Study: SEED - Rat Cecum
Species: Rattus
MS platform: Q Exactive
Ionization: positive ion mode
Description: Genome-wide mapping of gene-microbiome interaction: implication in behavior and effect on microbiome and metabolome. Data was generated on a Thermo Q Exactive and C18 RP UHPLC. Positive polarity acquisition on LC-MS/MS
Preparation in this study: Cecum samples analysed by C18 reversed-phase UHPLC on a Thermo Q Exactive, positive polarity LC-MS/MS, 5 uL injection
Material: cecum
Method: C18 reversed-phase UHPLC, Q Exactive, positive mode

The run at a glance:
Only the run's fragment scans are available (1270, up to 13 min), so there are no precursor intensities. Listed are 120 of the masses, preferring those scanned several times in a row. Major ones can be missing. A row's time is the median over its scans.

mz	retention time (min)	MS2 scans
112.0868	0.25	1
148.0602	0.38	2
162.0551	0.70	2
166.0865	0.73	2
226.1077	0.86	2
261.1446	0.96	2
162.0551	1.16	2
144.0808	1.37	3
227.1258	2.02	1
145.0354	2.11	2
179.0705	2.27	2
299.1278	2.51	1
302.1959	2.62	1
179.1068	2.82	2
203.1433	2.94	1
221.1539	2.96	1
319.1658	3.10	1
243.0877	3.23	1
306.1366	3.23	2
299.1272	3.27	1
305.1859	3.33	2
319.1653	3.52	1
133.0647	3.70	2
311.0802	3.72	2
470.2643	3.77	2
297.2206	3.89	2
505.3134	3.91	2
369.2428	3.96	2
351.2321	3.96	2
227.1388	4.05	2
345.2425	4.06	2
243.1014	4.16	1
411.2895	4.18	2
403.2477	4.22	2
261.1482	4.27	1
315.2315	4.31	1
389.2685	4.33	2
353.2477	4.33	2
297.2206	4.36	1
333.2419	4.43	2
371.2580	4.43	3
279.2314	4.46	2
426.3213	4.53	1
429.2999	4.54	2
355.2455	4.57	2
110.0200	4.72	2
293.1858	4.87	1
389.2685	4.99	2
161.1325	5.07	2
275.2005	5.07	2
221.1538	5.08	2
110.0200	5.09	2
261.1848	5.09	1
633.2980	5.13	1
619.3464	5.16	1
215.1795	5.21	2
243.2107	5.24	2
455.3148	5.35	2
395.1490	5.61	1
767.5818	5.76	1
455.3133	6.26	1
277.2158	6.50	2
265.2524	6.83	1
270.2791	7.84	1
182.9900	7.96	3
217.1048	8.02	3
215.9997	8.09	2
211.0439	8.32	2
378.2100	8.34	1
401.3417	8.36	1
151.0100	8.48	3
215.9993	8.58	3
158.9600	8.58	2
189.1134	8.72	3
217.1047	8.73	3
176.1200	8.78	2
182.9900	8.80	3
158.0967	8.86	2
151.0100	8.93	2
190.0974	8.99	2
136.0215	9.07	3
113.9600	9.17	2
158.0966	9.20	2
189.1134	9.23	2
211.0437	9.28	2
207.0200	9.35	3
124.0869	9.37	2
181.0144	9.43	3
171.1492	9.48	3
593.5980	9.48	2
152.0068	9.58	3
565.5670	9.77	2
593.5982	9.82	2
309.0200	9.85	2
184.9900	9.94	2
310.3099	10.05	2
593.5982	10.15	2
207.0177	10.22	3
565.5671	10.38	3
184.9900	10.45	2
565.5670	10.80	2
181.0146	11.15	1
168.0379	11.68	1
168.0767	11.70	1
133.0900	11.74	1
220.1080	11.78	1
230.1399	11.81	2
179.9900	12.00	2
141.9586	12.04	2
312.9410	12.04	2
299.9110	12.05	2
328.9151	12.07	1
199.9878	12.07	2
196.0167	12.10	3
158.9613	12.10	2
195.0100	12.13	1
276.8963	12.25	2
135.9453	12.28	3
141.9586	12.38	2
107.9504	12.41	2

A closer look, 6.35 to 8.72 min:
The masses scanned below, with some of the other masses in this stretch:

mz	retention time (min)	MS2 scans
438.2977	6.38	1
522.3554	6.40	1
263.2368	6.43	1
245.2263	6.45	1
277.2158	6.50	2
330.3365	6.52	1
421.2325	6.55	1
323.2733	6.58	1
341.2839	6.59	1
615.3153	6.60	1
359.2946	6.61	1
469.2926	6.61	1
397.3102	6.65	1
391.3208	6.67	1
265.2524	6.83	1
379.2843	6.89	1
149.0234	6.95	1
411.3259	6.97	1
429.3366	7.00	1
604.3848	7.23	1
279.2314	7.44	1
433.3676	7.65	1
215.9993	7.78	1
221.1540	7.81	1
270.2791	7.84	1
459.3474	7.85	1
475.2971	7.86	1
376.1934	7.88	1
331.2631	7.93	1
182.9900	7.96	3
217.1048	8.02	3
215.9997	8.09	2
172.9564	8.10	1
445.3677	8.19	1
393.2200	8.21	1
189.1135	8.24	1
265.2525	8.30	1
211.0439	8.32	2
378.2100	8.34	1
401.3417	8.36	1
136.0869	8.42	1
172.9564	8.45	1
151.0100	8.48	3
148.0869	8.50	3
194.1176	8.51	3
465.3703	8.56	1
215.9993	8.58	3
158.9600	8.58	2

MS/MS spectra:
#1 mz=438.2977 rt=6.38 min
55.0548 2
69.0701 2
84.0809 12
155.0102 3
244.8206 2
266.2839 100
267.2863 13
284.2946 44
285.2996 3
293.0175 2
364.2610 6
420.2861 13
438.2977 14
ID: LPE O-16:1, C21H44NO6P, [M+H]+ (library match). (ether lysophosphatidylethanolamine).
Fragment ions: m/z 84.0809 C5H10N+ | m/z 155.0102 C3H8O5P+ | m/z 266.2839 C18H36N+ | m/z 284.2946 C18H38NO+ | m/z 364.2610 C18H39NO4P+ | m/z 420.2861 C21H43NO5P+ | m/z 438.2977 precursor

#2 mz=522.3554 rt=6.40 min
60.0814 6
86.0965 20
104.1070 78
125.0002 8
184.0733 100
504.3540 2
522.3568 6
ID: Level 3: LPC 18:1 | C26H52NO7P | [M+H]+.
Fragment ions: m/z 60.0814 C3H10N+ | m/z 86.0965 C5H12N+ | m/z 104.1070 C5H14NO+ | m/z 125.0002 C2H6O4P+ | m/z 184.0733 C5H15NO4P+ | m/z 522.3568 precursor

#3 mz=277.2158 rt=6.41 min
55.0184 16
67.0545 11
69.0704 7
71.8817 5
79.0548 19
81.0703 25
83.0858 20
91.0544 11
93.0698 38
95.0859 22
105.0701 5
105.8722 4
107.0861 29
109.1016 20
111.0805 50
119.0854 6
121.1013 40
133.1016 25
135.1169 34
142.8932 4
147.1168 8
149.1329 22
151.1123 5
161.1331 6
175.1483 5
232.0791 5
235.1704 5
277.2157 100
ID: The ion is C18H29O2+.
Fragment ions: m/z 55.0184 C3H3O+ | m/z 67.0545 C5H7+ | m/z 69.0704 C5H9+ | m/z 79.0548 C6H7+ | m/z 81.0703 C6H9+ | m/z 83.0858 C6H11+ | m/z 91.0544 C7H7+ | m/z 93.0698 C7H9+ | m/z 95.0859 C7H11+ | m/z 105.0701 C8H9+ | m/z 107.0861 C8H11+ | m/z 109.1016 C8H13+ | m/z 111.0805 C7H11O+ | m/z 119.0854 C9H11+ | m/z 121.1013 C9H13+ | m/z 133.1016 C10H13+ | m/z 135.1169 C10H15+ | m/z 147.1168 C11H15+ | m/z 149.1329 C11H17+ | m/z 151.1123 C10H15O+ | m/z 161.1331 C12H17+ | m/z 175.1483 C13H19+ | m/z 277.2157 precursor

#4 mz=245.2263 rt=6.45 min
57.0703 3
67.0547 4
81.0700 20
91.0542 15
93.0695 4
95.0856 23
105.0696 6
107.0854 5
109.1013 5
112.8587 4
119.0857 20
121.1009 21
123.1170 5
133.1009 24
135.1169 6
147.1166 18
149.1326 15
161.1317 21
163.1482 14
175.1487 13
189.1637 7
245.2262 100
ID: The ion is C18H29+.
Chance of each structure for C18H30O [M+H-H2O]+: octadeca-7,9,12,15-tetraen-6-ol, CCC=CCC=CCC=CC=CC(O)CCCCC 0.26 | octadeca-3,6,10,12-tetraen-9-ol, CCC=CCC=CCC(O)C=CC=CCCCCC 0.06 | octadeca-4,6,9,12-tetraen-3-ol, CCCCCC=CCC=CCC=CC=CC(O)CC 0.04 | something else 0.64
Fragment ions: m/z 57.0703 C4H9+ | m/z 67.0547 C5H7+ | m/z 81.0700 C6H9+ | m/z 91.0542 C7H7+ | m/z 93.0695 C7H9+ | m/z 95.0856 C7H11+ | m/z 105.0696 C8H9+ | m/z 107.0854 C8H11+ | m/z 109.1013 C8H13+ | m/z 119.0857 C9H11+ | m/z 121.1009 C9H13+ | m/z 123.1170 C9H15+ | m/z 133.1009 C10H13+ | m/z 135.1169 C10H15+ | m/z 147.1166 C11H15+ | m/z 149.1326 C11H17+ | m/z 161.1317 C12H17+ | m/z 163.1482 C12H19+ | m/z 175.1487 C13H19+ | m/z 189.1637 C14H21+ | m/z 245.2262 precursor

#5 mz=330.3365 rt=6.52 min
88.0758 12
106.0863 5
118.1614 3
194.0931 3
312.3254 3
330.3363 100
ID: The ion is C20H44NO2+.
Fragment ions: m/z 88.0758 C4H10NO+ | m/z 106.0863 C4H12NO2+ | m/z 312.3254 C20H42NO+ | m/z 330.3363 precursor

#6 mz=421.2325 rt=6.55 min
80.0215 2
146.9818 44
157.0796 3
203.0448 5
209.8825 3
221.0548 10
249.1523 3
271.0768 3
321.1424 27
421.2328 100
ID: Ion C18H39NaO7P+, likely [M+Na]+ of C18H39O7P; structure open. Likely class: Organic phosphoric acids and derivatives.
Chance of each structure for C18H39O7P [M+Na]+: Tri(butoxyethyl)phosphate, CCCCOCCOP(=O)(OCCOCCCC)OCCOCCCC 0.17 | something else 0.83
Fragment ions: m/z 146.9818 C2H5NaO4P+ | m/z 203.0448 C6H13NaO4P+ | m/z 221.0548 C6H15NaO5P+ | m/z 421.2328 precursor

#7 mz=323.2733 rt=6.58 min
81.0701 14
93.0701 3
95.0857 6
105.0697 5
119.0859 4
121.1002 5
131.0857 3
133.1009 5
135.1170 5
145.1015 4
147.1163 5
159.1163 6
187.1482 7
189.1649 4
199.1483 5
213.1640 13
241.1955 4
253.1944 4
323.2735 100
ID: Ion formula probably C24H35+.
Fragment ions: m/z 81.0701 C6H9+ | m/z 93.0701 C7H9+ | m/z 95.0857 C7H11+ | m/z 105.0697 C8H9+ | m/z 119.0859 C9H11+ | m/z 121.1002 C9H13+ | m/z 131.0857 C10H11+ | m/z 133.1009 C10H13+ | m/z 135.1170 C10H15+ | m/z 145.1015 C11H13+ | m/z 147.1163 C11H15+ | m/z 159.1163 C12H15+ | m/z 187.1482 C14H19+ | m/z 199.1483 C15H19+ | m/z 213.1640 C16H21+ | m/z 241.1955 C18H25+ | m/z 253.1944 C19H25+ | m/z 323.2735 precursor

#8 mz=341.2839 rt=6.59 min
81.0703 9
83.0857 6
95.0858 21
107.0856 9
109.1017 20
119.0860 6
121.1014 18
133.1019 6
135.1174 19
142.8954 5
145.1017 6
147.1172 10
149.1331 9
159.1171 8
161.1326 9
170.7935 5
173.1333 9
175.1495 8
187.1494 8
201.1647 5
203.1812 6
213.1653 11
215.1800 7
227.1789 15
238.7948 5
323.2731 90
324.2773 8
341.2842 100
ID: The ion is C24H37O+. Likely class: Steroids and steroid derivatives.
Fragment ions: m/z 81.0703 C6H9+ | m/z 83.0857 C6H11+ | m/z 95.0858 C7H11+ | m/z 107.0856 C8H11+ | m/z 109.1017 C8H13+ | m/z 119.0860 C9H11+ | m/z 121.1014 C9H13+ | m/z 133.1019 C10H13+ | m/z 135.1174 C10H15+ | m/z 145.1017 C11H13+ | m/z 147.1172 C11H15+ | m/z 149.1331 C11H17+ | m/z 159.1171 C12H15+ | m/z 161.1326 C12H17+ | m/z 173.1333 C13H17+ | m/z 201.1647 C15H21+ | m/z 215.1800 C16H23+ | m/z 227.1789 C17H23+ | m/z 323.2731 C24H35+ | m/z 341.2842 precursor

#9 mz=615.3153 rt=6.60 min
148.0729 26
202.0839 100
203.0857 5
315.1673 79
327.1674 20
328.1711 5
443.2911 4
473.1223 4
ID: Ion C33H44N4NaO6+, likely [M+Na]+ of C33H44N4O6; structure open. Likely class: Tetrapyrroles and derivatives.
Chance of each structure for C33H44N4O6 [M+Na]+: C=CC1=C(C)C(Cc2[nH]c(CC3=C(CCC(=O)O)C(C)C(=CC4NC(=O)C(C)C4CC)N3)c(CCC(=O)O)c2C)NC1=O 0.14 | something else 0.86
Fragment ions: m/z 148.0729 C7H11NNaO+ | m/z 202.0839 C10H13NNaO2+

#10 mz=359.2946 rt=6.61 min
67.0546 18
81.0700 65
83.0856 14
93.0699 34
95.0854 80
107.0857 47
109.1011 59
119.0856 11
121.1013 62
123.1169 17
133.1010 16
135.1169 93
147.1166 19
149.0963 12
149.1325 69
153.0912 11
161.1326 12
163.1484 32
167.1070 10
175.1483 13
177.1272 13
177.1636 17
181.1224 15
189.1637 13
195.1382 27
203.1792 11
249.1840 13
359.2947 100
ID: [M+H-H2O]+, C24H40O3, C1C(O)CCC2(C)C1CCC1C2CCC2(C)C(C(C)CCC(=O)O)CCC12, Lithocholic acid [level 2]. (Lipids and lipid-like molecules > Steroids and steroid derivatives).
Fragment ions: m/z 67.0546 C5H7+ | m/z 81.0700 C6H9+ | m/z 83.0856 C6H11+ | m/z 93.0699 C7H9+ | m/z 95.0854 C7H11+ | m/z 107.0857 C8H11+ | m/z 109.1011 C8H13+ | m/z 119.0856 C9H11+ | m/z 121.1013 C9H13+ | m/z 123.1169 C9H15+ | m/z 133.1010 C10H13+ | m/z 135.1169 C10H15+ | m/z 147.1166 C11H15+ | m/z 149.0963 C10H13O+ | m/z 149.1325 C11H17+ | m/z 153.0912 C9H13O2+ | m/z 161.1326 C12H17+ | m/z 163.1484 C12H19+ | m/z 167.1070 C10H15O2+ | m/z 175.1483 C13H19+ | m/z 177.1272 C12H17O+ | m/z 177.1636 C13H21+ | m/z 181.1224 C11H17O2+ | m/z 189.1637 C14H21+ | m/z 195.1382 C12H19O2+ | m/z 203.1792 C15H23+ | m/z 249.1840 C16H25O2+ | m/z 359.2947 precursor

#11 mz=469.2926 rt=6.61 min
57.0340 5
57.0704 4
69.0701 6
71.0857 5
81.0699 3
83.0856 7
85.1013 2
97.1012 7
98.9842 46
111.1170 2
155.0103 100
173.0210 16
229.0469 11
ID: Lipid LPG O-16:1 (C22H45O8P, [M+H]+); chains and positions are not fixed.
Fragment ions: m/z 57.0340 C3H5O+ | m/z 69.0701 C5H9+ | m/z 71.0857 C5H11+ | m/z 83.0856 C6H11+ | m/z 97.1012 C7H13+ | m/z 98.9842 H4O4P+ | m/z 155.0103 C3H8O5P+ | m/z 173.0210 C3H10O6P+ | m/z 229.0469 C6H14O7P+

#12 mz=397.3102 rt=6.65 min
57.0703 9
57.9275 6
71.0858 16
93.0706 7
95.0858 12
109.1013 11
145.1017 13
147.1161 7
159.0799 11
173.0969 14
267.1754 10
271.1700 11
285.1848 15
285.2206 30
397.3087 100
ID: The ion is C27H41O2+.
Fragment ions: m/z 57.0703 C4H9+ | m/z 71.0858 C5H11+ | m/z 93.0706 C7H9+ | m/z 95.0858 C7H11+ | m/z 109.1013 C8H13+ | m/z 145.1017 C11H13+ | m/z 147.1161 C11H15+ | m/z 159.0799 C11H11O+ | m/z 173.0969 C12H13O+ | m/z 267.1754 C19H23O+ | m/z 271.1700 C18H23O2+ | m/z 285.1848 C19H25O2+ | m/z 285.2206 C20H29O+ | m/z 397.3087 precursor

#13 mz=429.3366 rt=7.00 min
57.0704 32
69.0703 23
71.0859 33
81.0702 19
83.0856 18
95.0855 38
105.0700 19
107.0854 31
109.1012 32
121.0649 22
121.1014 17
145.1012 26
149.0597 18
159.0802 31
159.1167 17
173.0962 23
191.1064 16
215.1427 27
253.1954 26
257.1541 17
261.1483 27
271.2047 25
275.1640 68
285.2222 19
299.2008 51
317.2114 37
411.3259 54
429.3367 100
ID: The ion is C28H45O3+.
Fragment ions: m/z 57.0704 C4H9+ | m/z 69.0703 C5H9+ | m/z 71.0859 C5H11+ | m/z 81.0702 C6H9+ | m/z 83.0856 C6H11+ | m/z 95.0855 C7H11+ | m/z 105.0700 C8H9+ | m/z 107.0854 C8H11+ | m/z 109.1012 C8H13+ | m/z 121.0649 C8H9O+ | m/z 121.1014 C9H13+ | m/z 145.1012 C11H13+ | m/z 149.0597 C9H9O2+ | m/z 159.0802 C11H11O+ | m/z 159.1167 C12H15+ | m/z 173.0962 C12H13O+ | m/z 191.1064 C12H15O2+ | m/z 215.1427 C15H19O+ | m/z 253.1954 C19H25+ | m/z 257.1541 C17H21O2+ | m/z 261.1483 C16H21O3+ | m/z 271.2047 C19H27O+ | m/z 275.1640 C17H23O3+ | m/z 285.2222 C20H29O+ | m/z 299.2008 C20H27O2+ | m/z 317.2114 C20H29O3+ | m/z 411.3259 C28H43O2+ | m/z 429.3367 precursor

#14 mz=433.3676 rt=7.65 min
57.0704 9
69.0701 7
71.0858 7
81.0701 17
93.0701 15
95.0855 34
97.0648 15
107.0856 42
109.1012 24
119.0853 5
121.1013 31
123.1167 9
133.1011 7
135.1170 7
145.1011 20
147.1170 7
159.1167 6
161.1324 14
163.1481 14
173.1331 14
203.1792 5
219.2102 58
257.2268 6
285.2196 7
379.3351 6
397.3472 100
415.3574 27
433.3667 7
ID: The ion is C28H49O3+.
Fragment ions: m/z 57.0704 C4H9+ | m/z 69.0701 C5H9+ | m/z 71.0858 C5H11+ | m/z 81.0701 C6H9+ | m/z 93.0701 C7H9+ | m/z 95.0855 C7H11+ | m/z 97.0648 C6H9O+ | m/z 107.0856 C8H11+ | m/z 109.1012 C8H13+ | m/z 119.0853 C9H11+ | m/z 121.1013 C9H13+ | m/z 123.1167 C9H15+ | m/z 133.1011 C10H13+ | m/z 135.1170 C10H15+ | m/z 145.1011 C11H13+ | m/z 147.1170 C11H15+ | m/z 159.1167 C12H15+ | m/z 161.1324 C12H17+ | m/z 163.1481 C12H19+ | m/z 173.1331 C13H17+ | m/z 203.1792 C15H23+ | m/z 219.2102 C16H27+ | m/z 257.2268 C19H29+ | m/z 379.3351 C28H43+ | m/z 397.3472 C28H45O+ | m/z 415.3574 C28H47O2+ | m/z 433.3667 precursor

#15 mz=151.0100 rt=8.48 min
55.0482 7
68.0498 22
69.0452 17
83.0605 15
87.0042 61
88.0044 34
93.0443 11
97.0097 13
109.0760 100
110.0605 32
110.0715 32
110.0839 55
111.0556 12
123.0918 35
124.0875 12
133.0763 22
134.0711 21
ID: Formula: undetermined. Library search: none.

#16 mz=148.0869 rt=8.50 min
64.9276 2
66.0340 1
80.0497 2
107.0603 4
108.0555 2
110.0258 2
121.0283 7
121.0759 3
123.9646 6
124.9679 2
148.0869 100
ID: The ion is C8H10N3+.

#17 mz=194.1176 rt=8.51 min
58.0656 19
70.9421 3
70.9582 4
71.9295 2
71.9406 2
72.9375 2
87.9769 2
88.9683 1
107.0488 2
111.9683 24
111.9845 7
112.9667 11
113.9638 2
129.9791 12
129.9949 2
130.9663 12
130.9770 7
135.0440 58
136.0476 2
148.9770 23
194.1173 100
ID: Ion C11H16NO2+, likely [M]+ of C11H16NO2; structure open.

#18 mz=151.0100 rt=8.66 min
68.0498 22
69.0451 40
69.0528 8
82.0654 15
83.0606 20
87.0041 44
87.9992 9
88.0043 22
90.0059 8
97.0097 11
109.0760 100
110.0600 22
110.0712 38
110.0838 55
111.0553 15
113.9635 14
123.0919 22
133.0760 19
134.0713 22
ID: Formula: undetermined. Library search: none.

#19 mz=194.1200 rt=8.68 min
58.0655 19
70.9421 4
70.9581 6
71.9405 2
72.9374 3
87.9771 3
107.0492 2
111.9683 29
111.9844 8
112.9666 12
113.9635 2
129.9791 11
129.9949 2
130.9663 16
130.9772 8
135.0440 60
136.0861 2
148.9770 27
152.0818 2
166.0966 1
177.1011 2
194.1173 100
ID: Ion C11H16NO2+, likely [M+H]+ of C11H15NO2; structure open.

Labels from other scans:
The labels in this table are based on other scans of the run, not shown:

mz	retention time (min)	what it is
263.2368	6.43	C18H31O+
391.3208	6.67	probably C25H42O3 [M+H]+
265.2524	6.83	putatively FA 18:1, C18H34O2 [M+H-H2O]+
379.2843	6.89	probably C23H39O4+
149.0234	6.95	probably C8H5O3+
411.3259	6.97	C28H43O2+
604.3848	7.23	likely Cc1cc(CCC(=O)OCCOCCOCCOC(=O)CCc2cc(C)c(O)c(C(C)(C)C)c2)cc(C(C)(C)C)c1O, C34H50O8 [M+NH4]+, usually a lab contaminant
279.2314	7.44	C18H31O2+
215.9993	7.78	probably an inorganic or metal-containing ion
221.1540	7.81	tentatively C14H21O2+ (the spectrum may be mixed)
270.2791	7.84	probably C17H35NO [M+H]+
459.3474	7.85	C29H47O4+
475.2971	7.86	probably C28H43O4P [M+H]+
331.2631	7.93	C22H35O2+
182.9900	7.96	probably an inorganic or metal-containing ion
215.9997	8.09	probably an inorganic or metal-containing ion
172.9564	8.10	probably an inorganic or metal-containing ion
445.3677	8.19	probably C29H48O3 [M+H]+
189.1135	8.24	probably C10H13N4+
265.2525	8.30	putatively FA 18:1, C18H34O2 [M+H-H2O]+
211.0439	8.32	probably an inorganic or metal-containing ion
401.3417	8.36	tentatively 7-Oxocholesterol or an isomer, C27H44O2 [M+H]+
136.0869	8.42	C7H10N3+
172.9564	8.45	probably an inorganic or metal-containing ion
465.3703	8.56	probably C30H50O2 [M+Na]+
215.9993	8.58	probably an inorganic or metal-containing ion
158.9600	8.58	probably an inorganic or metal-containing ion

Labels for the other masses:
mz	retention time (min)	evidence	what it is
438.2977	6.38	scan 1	putatively LPE O-16:1, C21H44NO6P [M+H]+
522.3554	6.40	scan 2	LPC 18:1, C26H52NO7P [M+H]+
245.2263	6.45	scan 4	C18H29+
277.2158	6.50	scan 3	C18H29O2+
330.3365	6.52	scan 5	C20H44NO2+
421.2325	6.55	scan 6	probably C18H39O7P [M+Na]+
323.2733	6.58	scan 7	tentatively C24H35+
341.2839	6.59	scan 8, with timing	probably [M+H-2H2O]+ of the molecule that gives 359.2946 (putatively Lithocholic acid)
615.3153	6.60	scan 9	probably C33H44N4O6 [M+Na]+
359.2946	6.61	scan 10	putatively Lithocholic acid, C24H40O3 [M+H-H2O]+
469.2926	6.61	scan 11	LPG O-16:1, C22H45O8P [M+H]+
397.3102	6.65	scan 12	C27H41O2+
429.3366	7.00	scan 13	C28H45O3+
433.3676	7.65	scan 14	C28H49O3+
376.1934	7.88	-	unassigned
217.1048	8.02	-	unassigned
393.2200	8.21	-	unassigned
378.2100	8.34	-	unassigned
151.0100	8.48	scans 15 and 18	unassigned
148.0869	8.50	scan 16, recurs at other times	probably C8H10N3+ (perhaps background, or a peak's tail)
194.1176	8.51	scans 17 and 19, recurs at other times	probably C11H16NO2 [M]+ (perhaps background, or a peak's tail)

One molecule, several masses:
- At 6.61 min, 2 masses probably come from one molecule, putatively Lithocholic acid (C24H40O3): 359.2946 [M+H-H2O]+ and 341.2839 [M+H-2H2O]+.